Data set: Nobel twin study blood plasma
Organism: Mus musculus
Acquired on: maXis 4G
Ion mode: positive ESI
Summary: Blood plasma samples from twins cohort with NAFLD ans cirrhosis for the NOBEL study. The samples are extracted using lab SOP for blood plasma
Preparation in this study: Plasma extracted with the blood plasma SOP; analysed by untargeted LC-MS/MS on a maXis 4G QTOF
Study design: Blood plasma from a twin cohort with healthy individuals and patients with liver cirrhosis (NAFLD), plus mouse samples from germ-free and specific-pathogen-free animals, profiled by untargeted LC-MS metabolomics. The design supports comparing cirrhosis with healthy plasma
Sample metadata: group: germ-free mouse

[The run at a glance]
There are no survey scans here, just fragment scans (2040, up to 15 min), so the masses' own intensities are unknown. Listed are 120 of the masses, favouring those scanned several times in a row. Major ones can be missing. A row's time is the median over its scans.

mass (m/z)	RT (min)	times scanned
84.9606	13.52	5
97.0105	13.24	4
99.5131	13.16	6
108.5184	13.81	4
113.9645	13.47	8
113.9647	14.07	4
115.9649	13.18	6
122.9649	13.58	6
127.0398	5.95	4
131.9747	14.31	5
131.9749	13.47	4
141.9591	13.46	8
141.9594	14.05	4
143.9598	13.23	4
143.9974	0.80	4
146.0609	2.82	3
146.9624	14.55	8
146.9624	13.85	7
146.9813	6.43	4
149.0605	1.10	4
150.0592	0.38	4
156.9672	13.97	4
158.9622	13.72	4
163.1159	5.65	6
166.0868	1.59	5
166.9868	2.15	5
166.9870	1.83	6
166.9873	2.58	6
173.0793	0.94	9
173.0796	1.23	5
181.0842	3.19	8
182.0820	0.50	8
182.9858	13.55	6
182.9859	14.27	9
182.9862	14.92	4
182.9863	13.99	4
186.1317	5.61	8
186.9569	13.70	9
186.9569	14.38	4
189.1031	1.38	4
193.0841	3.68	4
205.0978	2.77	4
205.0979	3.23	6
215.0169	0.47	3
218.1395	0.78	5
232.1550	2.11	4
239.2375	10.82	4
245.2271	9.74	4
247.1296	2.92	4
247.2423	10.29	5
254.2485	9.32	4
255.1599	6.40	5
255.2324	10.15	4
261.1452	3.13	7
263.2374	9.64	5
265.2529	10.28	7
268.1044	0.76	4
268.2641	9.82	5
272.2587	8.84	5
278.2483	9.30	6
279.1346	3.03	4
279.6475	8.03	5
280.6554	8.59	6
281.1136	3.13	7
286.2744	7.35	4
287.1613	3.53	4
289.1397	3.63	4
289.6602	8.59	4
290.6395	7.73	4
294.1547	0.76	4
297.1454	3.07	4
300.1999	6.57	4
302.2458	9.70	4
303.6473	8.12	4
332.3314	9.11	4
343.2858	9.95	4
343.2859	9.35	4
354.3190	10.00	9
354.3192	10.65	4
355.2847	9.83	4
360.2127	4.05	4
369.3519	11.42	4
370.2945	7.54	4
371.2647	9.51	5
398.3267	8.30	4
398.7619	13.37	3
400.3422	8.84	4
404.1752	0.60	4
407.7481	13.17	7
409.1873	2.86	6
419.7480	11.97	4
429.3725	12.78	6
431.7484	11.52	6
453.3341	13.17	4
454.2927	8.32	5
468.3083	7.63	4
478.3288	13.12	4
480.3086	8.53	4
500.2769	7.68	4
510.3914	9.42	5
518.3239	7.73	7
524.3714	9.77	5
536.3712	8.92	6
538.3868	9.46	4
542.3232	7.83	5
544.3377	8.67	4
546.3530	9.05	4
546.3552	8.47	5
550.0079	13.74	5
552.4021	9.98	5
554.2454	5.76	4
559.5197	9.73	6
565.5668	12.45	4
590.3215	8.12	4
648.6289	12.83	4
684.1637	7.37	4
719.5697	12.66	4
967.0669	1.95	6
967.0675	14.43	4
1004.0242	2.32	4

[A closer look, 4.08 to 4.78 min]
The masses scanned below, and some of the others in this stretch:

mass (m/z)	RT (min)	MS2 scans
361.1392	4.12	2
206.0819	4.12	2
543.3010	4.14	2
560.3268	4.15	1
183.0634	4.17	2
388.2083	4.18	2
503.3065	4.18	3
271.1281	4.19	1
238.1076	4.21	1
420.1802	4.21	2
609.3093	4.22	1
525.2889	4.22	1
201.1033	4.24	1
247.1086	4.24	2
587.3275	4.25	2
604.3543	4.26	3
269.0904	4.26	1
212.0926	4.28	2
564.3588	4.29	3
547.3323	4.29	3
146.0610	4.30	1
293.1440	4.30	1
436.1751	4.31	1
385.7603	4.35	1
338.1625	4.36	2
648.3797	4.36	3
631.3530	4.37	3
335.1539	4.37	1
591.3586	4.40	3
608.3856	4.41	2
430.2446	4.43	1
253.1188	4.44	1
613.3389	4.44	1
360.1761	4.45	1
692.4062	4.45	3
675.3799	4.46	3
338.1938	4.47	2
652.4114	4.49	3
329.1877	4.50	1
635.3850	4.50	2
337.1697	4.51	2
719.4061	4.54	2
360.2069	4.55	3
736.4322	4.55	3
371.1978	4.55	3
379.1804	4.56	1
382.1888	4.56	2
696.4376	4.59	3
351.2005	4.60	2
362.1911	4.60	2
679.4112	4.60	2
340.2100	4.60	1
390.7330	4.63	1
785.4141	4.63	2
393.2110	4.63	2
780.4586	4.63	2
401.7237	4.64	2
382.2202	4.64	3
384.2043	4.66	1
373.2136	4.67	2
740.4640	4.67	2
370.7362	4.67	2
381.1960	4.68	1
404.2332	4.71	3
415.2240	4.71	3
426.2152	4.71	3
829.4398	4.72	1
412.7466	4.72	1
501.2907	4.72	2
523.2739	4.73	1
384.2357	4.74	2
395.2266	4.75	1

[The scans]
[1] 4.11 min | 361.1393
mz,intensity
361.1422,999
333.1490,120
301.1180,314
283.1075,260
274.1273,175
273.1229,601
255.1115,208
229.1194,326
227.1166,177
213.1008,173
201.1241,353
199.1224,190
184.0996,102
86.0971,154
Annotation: Tentative composition C18H21N2O6+.

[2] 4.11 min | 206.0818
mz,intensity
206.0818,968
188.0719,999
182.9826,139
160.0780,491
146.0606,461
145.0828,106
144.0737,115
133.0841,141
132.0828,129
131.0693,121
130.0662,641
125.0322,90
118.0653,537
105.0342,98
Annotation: Likely Indolelactic acid, O=C(O)C(O)Cc1c[nH]c2ccccc12 (C11H11NO3, [M+H]+). (p = 0.83). Class: Indoles and derivatives. A better scan would help confirm this.
Fragment ions:
- 206.0818 = C11H12NO3+ (precursor)
- 188.0719 = C11H10NO2+ (H2O lost)
- 146.0606 = C9H8NO+ (C2H4O2 lost)
- 130.0662 = C9H8N+ indolylmethyl (quinolinium)
- 118.0653 = C8H8N+ (piece *c1c[nH]c2ccccc12)
- 105.0342 = C7H5O+ (C4H7NO2 lost)
Chance of each structure for C11H11NO3 [M+H]+:
- Indolelactic acid, O=C(O)C(O)Cc1c[nH]c2ccccc12 83%
- none of these 17%

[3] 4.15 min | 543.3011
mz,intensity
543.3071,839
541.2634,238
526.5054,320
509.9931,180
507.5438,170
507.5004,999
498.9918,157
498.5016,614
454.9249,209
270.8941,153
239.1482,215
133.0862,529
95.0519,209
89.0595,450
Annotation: Tentative composition C24H47O13+. A better scan would help confirm this. Much of the strong signal is not assigned to this ion.

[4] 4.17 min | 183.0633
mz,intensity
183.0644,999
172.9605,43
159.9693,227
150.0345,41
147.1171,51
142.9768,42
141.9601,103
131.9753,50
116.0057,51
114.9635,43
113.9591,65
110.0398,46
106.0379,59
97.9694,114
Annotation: Reads as inorganic or metal-containing ion. A better scan would help confirm this. (p = 0.76)

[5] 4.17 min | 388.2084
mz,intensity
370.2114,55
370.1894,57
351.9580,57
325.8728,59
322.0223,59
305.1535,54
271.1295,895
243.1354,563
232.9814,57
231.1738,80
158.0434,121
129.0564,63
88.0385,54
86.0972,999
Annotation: Tentative composition C17H30N3O7+. (p = 0.52).
Fragment ions:
- 271.1295 = C12H19N2O5+ (C5H11NO2 lost)
- 243.1354 = C11H19N2O4+ (C6H11NO3 lost)
- 129.0564 = C6H9O3+
- 86.0972 = C5H12N+

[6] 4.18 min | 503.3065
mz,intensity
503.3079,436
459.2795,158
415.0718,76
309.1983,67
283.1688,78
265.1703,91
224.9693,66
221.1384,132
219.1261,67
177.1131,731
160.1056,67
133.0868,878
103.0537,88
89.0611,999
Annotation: Likely undecaethylene glycol, OCCOCCOCCOCCOCCOCCOCCOCCOCCOCCOCCO (C22H46O12, [M+H]+). A better scan would help confirm this. (p = 0.78).
Fragment ions:
- 503.3079 = C22H47O12+ (precursor)
- 177.1131 = C8H17O4+ (piece *CCOCCOCCOCCO)
- 133.0868 = C6H13O3+ (piece *CCOCCOCCO)
- 89.0611 = C4H9O2+ (piece *CCOCCO)
Chance of each structure for C22H46O12 [M+H]+:
- undecaethylene glycol, OCCOCCOCCOCCOCCOCCOCCOCCOCCOCCOCCO 78%
- none of these 22%

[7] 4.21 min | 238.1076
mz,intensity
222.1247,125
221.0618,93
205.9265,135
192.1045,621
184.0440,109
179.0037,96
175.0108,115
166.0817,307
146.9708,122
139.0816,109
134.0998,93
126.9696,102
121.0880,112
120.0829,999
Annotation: The ion is C12H16NO4+. A better scan would help confirm this. Much of the strong signal is not assigned to this ion.

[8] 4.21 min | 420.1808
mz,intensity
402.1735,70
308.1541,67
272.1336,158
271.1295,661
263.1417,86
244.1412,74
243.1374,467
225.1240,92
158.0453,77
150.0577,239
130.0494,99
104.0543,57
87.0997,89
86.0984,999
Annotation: Tentative composition C17H30N3O7S+.

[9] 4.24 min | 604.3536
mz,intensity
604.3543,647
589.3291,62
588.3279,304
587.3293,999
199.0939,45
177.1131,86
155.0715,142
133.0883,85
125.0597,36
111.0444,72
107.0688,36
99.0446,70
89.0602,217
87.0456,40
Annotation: The ion is C26H54NO14+. (p = 0.96).
Fragment ions:
- 604.3543 = C26H54NO14+ (precursor)
- 588.3279 = C25H50NO14+ (CH4 lost)
- 587.3293 = C26H51O14+ (NH3 lost)
- 177.1131 = C8H17O4+
- 155.0715 = C8H11O3+
- 111.0444 = C6H7O2+
- 99.0446 = C5H7O2+
- 89.0602 = C4H9O2+
- 87.0456 = C4H7O2+

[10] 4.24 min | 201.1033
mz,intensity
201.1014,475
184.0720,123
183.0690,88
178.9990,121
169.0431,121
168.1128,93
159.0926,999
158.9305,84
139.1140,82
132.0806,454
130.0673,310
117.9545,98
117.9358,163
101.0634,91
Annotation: Precursor loses C2H2O to 159.0926. Low-mass fragments fit 159.0926 C10H11N2+.

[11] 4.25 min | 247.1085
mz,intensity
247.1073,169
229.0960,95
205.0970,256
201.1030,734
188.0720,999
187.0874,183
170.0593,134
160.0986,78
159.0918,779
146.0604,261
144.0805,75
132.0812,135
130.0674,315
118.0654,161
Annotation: The ion is C13H15N2O3+. Another ion of the same compound would help confirm this. (p = 0.93).
Fragment ions:
- 247.1073 = C13H15N2O3+ (precursor)
- 201.1030 = C12H13N2O+ (CH2O2 lost)
- 188.0720 = C11H10NO2+ (C2H5NO lost)
- 187.0874 = C11H11N2O+ (C2H4O2 lost)
- 159.0918 = C10H11N2+ (C3H4O3 lost)
- 146.0604 = C9H8NO+ (C4H7NO2 lost)
- 132.0812 = C9H10N+ (C4H5NO3 lost)
- 118.0654 = C8H8N+ (C5H7NO3 lost)

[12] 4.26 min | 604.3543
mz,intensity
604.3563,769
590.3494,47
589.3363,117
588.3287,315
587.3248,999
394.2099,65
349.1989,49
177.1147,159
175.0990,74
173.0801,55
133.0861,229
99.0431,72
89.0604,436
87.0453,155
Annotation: The ion is C26H54NO14+. A better scan would help confirm this.

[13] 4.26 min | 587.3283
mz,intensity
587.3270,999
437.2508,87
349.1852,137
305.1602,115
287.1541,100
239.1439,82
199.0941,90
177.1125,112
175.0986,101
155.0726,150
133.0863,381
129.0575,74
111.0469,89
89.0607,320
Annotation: Low-mass fragments fit 89.0607 C4H9O2+.

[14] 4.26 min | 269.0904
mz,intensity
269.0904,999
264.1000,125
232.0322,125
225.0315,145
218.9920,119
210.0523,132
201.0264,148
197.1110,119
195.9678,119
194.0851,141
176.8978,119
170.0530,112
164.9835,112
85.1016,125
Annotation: Tentative composition C13H14N2NaO3+. Another ion of the same compound would help confirm this.

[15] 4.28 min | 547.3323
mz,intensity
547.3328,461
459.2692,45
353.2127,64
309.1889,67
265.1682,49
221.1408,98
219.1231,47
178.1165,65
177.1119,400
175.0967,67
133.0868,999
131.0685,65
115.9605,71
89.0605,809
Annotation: [M+H]+ of C24H50O13; best candidate, uncertain: dodecaethylene glycol, OCCOCCOCCOCCOCCOCCOCCOCCOCCOCCOCCOCCO. (p = 0.54). Class: Organooxygen compounds.
Fragment ions:
- 547.3328 = C24H51O13+ (precursor)
- 221.1408 = C10H21O5+
- 219.1231 = C10H19O5+
- 175.0967 = C8H15O4+
- 133.0868 = C6H13O3+
- 89.0605 = C4H9O2+
Chance of each structure for C24H50O13 [M+H]+:
- dodecaethylene glycol, OCCOCCOCCOCCOCCOCCOCCOCCOCCOCCOCCOCCO 54%
- none of these 46%

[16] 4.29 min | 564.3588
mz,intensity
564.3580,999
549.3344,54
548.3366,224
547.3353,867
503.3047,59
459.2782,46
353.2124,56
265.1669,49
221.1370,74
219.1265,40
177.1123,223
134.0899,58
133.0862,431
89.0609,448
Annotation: Appears at about the same time as scan 15, and together they fit one molecule, C24H50O13, as [M+H]+ there and [M+NH4]+ here. Without that clue: Precursor loses NH3 to 547.3353. Low-mass fragments fit 89.0609 C4H9O2+. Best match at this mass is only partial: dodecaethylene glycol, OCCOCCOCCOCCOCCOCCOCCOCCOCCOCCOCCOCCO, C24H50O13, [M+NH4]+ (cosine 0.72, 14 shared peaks).

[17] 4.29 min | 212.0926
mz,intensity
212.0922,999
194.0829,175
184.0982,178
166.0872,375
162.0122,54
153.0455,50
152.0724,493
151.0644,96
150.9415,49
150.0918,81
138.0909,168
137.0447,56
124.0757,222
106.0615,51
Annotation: Tentative composition C10H14NO4+. A better scan would help confirm this. (p = 0.86).
Fragment ions:
- 212.0922 = C10H14NO4+ (precursor)
- 194.0829 = C10H12NO3+ (H2O lost)
- 184.0982 = C9H14NO3+ (CO lost)
- 166.0872 = C9H12NO2+ (CH2O2 lost)
- 152.0724 = C8H10NO2+ (C2H4O2 lost)
- 151.0644 = C8H9NO2+•
- 150.0918 = C9H12NO+ (CH2O3 lost)
- 124.0757 = C7H10NO+ (C3H4O3 lost)

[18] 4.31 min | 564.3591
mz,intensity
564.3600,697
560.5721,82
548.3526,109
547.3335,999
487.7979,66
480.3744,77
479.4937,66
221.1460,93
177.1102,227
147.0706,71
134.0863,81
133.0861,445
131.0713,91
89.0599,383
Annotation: Elutes with scan 15, and together they fit one molecule, C24H50O13, as [M+H]+ there and [M+NH4]+ here. Likely dodecaethylene glycol, OCCOCCOCCOCCOCCOCCOCCOCCOCCOCCOCCOCCO (C24H50O13, [M+NH4]+). (p = 0.85).
Fragment ions:
- 564.3600 = C24H54NO13+ (precursor)
- 547.3335 = C24H51O13+ (NH3 lost)
- 133.0861 = C6H13O3+ (piece *CCOCCOCCO)
- 131.0713 = C6H11O3+
- 89.0599 = C4H9O2+ (piece *CCOCCO)
Chance of each structure for C24H50O13 [M+NH4]+:
- dodecaethylene glycol, OCCOCCOCCOCCOCCOCCOCCOCCOCCOCCOCCOCCO 85%
- none of these 15%

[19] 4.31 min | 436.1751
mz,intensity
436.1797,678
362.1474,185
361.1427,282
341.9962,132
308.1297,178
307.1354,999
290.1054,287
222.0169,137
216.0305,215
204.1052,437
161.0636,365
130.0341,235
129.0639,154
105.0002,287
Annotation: Ion C17H30N3O8S+, likely [M+H]+ of C17H29N3O8S; structure open. (p = 0.91). Class: Carboxylic acids and derivatives. A better scan would help confirm this.
Fragment ions:
- 436.1797 = C17H30N3O8S+ (precursor)
- 308.1297 = C11H22N3O5S+ (C6H8O3 lost)
- 307.1354 = C12H23N2O5S+ (C5H7NO3 lost)
- 290.1054 = C15H16NO5+
- 161.0636 = C7H13O2S+
Chance of each structure for C17H29N3O8S [M+H]+:
- CCCCOC(=O)CCSCC(NC(=O)CCC(N)C(=O)O)C(=O)NCC(=O)O (in silico) 19%
- none of these 81%

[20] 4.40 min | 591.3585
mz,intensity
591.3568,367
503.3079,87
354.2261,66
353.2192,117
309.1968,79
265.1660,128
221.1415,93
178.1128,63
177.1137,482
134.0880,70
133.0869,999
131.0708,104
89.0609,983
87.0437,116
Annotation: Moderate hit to HO-PEG13-OH, OCCOCCOCCOCCOCCOCCOCCOCCOCCOCCOCCOCCOCCO; C26H54O14 as [M+H]+. The formula is firmer than the structure.
Fragment ions:
- 591.3568 = C26H55O14+ (precursor)
- 265.1660 = C12H25O6+
- 177.1137 = C8H17O4+
- 133.0869 = C6H13O3+
- 131.0708 = C6H11O3+
- 89.0609 = C4H9O2+
- 87.0437 = C4H7O2+

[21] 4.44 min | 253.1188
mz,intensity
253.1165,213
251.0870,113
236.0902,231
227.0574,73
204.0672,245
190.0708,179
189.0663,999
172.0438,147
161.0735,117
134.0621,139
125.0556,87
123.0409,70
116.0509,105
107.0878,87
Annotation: Ranked ion formulas (unconfirmed): C12H17N2O4+ 0.80. Top candidate: [M+H]+ of C12H16N2O4. If C12H17N2O4+: peaks explained: 204.0672 C11H10NO3+, 189.0663 C10H9N2O2+, 125.0556 C2H9N2O4+, 123.0409 C2H7N2O4+, 116.0509 C8H6N+.

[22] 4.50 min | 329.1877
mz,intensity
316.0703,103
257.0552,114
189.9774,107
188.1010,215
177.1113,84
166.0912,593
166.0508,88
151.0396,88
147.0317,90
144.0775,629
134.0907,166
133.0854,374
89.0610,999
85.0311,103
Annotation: Low-mass fragments fit 89.0610 C4H9O2+.

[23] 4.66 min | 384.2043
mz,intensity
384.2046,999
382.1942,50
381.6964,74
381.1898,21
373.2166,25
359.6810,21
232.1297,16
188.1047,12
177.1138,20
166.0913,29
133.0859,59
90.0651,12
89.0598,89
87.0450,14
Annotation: Low-mass fragments fit 89.0598 C4H9O2+, 87.0450 C4H7O2+.

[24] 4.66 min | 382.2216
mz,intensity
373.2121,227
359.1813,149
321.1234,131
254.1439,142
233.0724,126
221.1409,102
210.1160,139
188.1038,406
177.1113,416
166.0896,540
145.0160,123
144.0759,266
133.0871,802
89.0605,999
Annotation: Low-mass fragments fit 133.0871 C6H13O3+, 89.0605 C4H9O2+.

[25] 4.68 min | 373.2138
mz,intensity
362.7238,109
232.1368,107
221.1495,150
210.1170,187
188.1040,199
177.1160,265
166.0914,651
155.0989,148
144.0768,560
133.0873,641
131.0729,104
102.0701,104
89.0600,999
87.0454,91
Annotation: Probably not a sample metabolite as such: magnesium adduct ion, MgC11H33N4O8+. (p = 0.58)

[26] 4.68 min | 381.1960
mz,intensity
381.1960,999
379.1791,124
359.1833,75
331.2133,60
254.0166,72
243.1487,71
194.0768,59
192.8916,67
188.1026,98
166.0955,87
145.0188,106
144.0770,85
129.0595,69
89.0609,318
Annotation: Low-mass fragments fit 144.0770 C5H10N3O2+, 89.0609 C4H9O2+.

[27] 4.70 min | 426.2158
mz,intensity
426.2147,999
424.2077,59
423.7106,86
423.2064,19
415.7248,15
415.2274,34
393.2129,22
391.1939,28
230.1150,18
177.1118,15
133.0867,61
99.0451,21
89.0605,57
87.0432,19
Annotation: Low-mass fragments fit 133.0867 C6H13O3+, 99.0451 C5H7O2+, 89.0605 C4H9O2+.

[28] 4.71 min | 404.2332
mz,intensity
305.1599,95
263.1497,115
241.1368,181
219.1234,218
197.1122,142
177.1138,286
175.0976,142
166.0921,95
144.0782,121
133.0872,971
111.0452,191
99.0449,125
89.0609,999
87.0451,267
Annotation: Low-mass fragments fit 133.0872 C6H13O3+, 111.0452 C6H7O2+, 99.0449 C5H7O2+, 89.0609 C4H9O2+, 87.0451 C4H7O2+.

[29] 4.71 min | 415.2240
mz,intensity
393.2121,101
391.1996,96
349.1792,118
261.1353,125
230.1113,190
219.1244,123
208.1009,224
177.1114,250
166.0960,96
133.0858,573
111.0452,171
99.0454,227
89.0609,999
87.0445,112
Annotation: Low-mass fragments fit 111.0452 C6H7O2+, 99.0454 C5H7O2+, 89.0609 C4H9O2+, 87.0445 C4H7O2+.

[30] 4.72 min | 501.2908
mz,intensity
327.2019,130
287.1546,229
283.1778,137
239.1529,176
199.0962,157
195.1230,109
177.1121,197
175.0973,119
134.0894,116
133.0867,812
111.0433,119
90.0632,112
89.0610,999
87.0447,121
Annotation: Low-mass fragments fit 133.0867 C6H13O3+, 89.0610 C4H9O2+, 87.0447 C4H7O2+.

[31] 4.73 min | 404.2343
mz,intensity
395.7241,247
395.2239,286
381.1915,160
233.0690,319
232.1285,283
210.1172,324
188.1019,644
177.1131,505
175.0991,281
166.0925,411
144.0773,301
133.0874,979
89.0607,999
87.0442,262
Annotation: Low-mass fragments fit 144.0773 C5H10N3O2+, 133.0874 C6H13O3+, 89.0607 C4H9O2+, 87.0442 C4H7O2+.

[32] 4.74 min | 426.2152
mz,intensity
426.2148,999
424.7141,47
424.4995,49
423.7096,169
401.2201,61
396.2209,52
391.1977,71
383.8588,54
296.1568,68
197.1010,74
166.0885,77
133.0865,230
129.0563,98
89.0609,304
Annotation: Low-mass fragments fit 89.0609 C4H9O2+.

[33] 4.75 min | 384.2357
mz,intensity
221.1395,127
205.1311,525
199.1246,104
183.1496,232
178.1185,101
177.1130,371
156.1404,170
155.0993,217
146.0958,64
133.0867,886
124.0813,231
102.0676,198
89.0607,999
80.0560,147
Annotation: Low-mass fragments fit 133.0867 C6H13O3+, 89.0607 C4H9O2+.

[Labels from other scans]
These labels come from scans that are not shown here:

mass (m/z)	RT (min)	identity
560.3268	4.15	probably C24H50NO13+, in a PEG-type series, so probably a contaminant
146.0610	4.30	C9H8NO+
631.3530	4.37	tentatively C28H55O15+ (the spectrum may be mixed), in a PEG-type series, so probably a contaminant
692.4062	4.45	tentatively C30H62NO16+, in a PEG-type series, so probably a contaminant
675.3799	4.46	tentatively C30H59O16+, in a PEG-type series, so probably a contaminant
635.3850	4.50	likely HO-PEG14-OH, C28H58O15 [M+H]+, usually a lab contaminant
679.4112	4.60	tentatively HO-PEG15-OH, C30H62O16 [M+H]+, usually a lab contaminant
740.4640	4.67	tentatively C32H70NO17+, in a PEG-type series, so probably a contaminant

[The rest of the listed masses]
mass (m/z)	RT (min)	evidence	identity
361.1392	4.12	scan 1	tentatively C18H21N2O6+
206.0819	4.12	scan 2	likely Indolelactic acid, C11H11NO3 [M+H]+
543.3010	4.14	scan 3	tentatively C24H47O13+ (the spectrum may be mixed), in a PEG-type series, so probably a contaminant
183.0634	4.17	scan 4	probably an inorganic or metal-containing ion
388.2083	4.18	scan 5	tentatively C17H30N3O7+
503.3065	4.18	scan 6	likely undecaethylene glycol, C22H46O12 [M+H]+, usually a lab contaminant
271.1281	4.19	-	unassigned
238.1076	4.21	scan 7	probably C12H16NO4+ (the spectrum may be mixed)
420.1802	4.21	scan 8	tentatively C17H30N3O7S+
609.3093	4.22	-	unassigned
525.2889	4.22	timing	probably [M+Na]+ of the molecule that gives 503.3065 (likely undecaethylene glycol), usually a lab contaminant
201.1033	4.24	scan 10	unassigned
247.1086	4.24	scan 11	probably C13H15N2O3+
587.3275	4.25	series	likely a PEG-type polymer or detergent, in a series 44.026 Da apart in neutral mass
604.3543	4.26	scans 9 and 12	C26H54NO14+, in a PEG-type series, so probably a contaminant
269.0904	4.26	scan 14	tentatively C13H14N2NaO3+
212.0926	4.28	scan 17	tentatively C10H14NO4+
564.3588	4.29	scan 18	likely dodecaethylene glycol, C24H50O13 [M+NH4]+, usually a lab contaminant
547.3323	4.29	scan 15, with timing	probably [M+H]+ of the molecule that gives 564.3588 (likely dodecaethylene glycol), usually a lab contaminant
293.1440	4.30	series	likely a PEG-type polymer or detergent, in a series 44.026 Da apart in neutral mass
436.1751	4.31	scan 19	probably C17H29N3O8S [M+H]+
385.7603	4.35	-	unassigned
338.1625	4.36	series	likely a PEG-type polymer or detergent, in a series 44.026 Da apart in neutral mass
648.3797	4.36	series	likely a PEG-type polymer or detergent, in a series 44.026 Da apart in neutral mass
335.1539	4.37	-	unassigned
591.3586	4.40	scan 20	tentatively HO-PEG13-OH or an isomer, C26H54O14 [M+H]+, usually a lab contaminant
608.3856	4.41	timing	probably [M+NH4]+ of the molecule that gives 591.3586 (tentatively HO-PEG13-OH or an isomer), usually a lab contaminant
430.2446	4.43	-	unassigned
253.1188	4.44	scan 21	unassigned
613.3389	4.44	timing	probably [M+Na]+ of the molecule that gives 591.3586 (tentatively HO-PEG13-OH or an isomer), usually a lab contaminant
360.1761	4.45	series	likely a PEG-type polymer or detergent, in a series 44.026 Da apart in neutral mass
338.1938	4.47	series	likely a PEG-type polymer or detergent, in a series 44.026 Da apart in neutral mass
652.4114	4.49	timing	probably [M+NH4]+ of the molecule that gives 635.3850 (likely HO-PEG14-OH), usually a lab contaminant
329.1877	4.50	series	likely a PEG-type polymer or detergent, in a series 44.026 Da apart in neutral mass
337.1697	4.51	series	likely a PEG-type polymer or detergent, in a series 44.026 Da apart in neutral mass
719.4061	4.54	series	likely a PEG-type polymer or detergent, in a series 44.026 Da apart in neutral mass
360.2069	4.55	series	likely a PEG-type polymer or detergent, in a series 44.026 Da apart in neutral mass
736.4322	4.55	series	likely a PEG-type polymer or detergent, in a series 44.026 Da apart in neutral mass
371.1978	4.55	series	likely a PEG-type polymer or detergent, in a series 44.026 Da apart in neutral mass
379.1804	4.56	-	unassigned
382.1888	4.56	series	likely a PEG-type polymer or detergent, in a series 44.026 Da apart in neutral mass
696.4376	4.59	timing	probably [M+NH4]+ of the molecule that gives 679.4112 (tentatively HO-PEG15-OH), usually a lab contaminant
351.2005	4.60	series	likely a PEG-type polymer or detergent, in a series 44.026 Da apart in neutral mass
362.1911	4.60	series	likely a PEG-type polymer or detergent, in a series 44.026 Da apart in neutral mass
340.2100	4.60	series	likely a PEG-type polymer or detergent, in a series 44.026 Da apart in neutral mass
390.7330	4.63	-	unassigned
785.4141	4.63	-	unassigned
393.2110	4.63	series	likely a PEG-type polymer or detergent, in a series 44.026 Da apart in neutral mass
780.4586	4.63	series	likely a PEG-type polymer or detergent, in a series 44.026 Da apart in neutral mass
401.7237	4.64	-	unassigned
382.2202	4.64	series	likely a PEG-type polymer or detergent, in a series 44.026 Da apart in neutral mass
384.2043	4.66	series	likely a PEG-type polymer or detergent, in a series 44.026 Da apart in neutral mass
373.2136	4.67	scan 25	probably a magnesium adduct ion, in a PEG-type series, so probably a contaminant
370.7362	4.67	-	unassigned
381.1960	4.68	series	likely a PEG-type polymer or detergent, in a series 44.026 Da apart in neutral mass
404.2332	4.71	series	likely a PEG-type polymer or detergent, in a series 44.026 Da apart in neutral mass
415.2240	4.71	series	likely a PEG-type polymer or detergent, in a series 44.026 Da apart in neutral mass
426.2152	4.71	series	likely a PEG-type polymer or detergent, in a series 44.026 Da apart in neutral mass
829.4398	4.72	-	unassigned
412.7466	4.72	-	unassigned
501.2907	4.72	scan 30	unassigned
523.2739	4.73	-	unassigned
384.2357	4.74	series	likely a PEG-type polymer or detergent, in a series 44.026 Da apart in neutral mass
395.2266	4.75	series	likely a PEG-type polymer or detergent, in a series 44.026 Da apart in neutral mass

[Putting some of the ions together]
- At 4.18 min, 2 masses probably come from one molecule, likely undecaethylene glycol (C22H46O12), usually a lab contaminant: 503.3065 [M+H]+ and 525.2889 [M+Na]+.
- At 4.29 min, 2 masses probably come from one molecule, likely dodecaethylene glycol (C24H50O13), usually a lab contaminant: 564.3588 [M+NH4]+ and 547.3323 [M+H]+.
- At 4.40 min, 3 masses probably come from one molecule, tentatively HO-PEG13-OH or an isomer (C26H54O14), usually a lab contaminant: 591.3586 [M+H]+, 613.3389 [M+Na]+ and 608.3856 [M+NH4]+.
- At 4.50 min, 2 masses probably come from one molecule, likely HO-PEG14-OH (C28H58O15), usually a lab contaminant: 635.3850 [M+H]+ and 652.4114 [M+NH4]+.
- At 4.60 min, 2 masses probably come from one molecule, tentatively HO-PEG15-OH (C30H62O16), usually a lab contaminant: 679.4112 [M+H]+ and 696.4376 [M+NH4]+.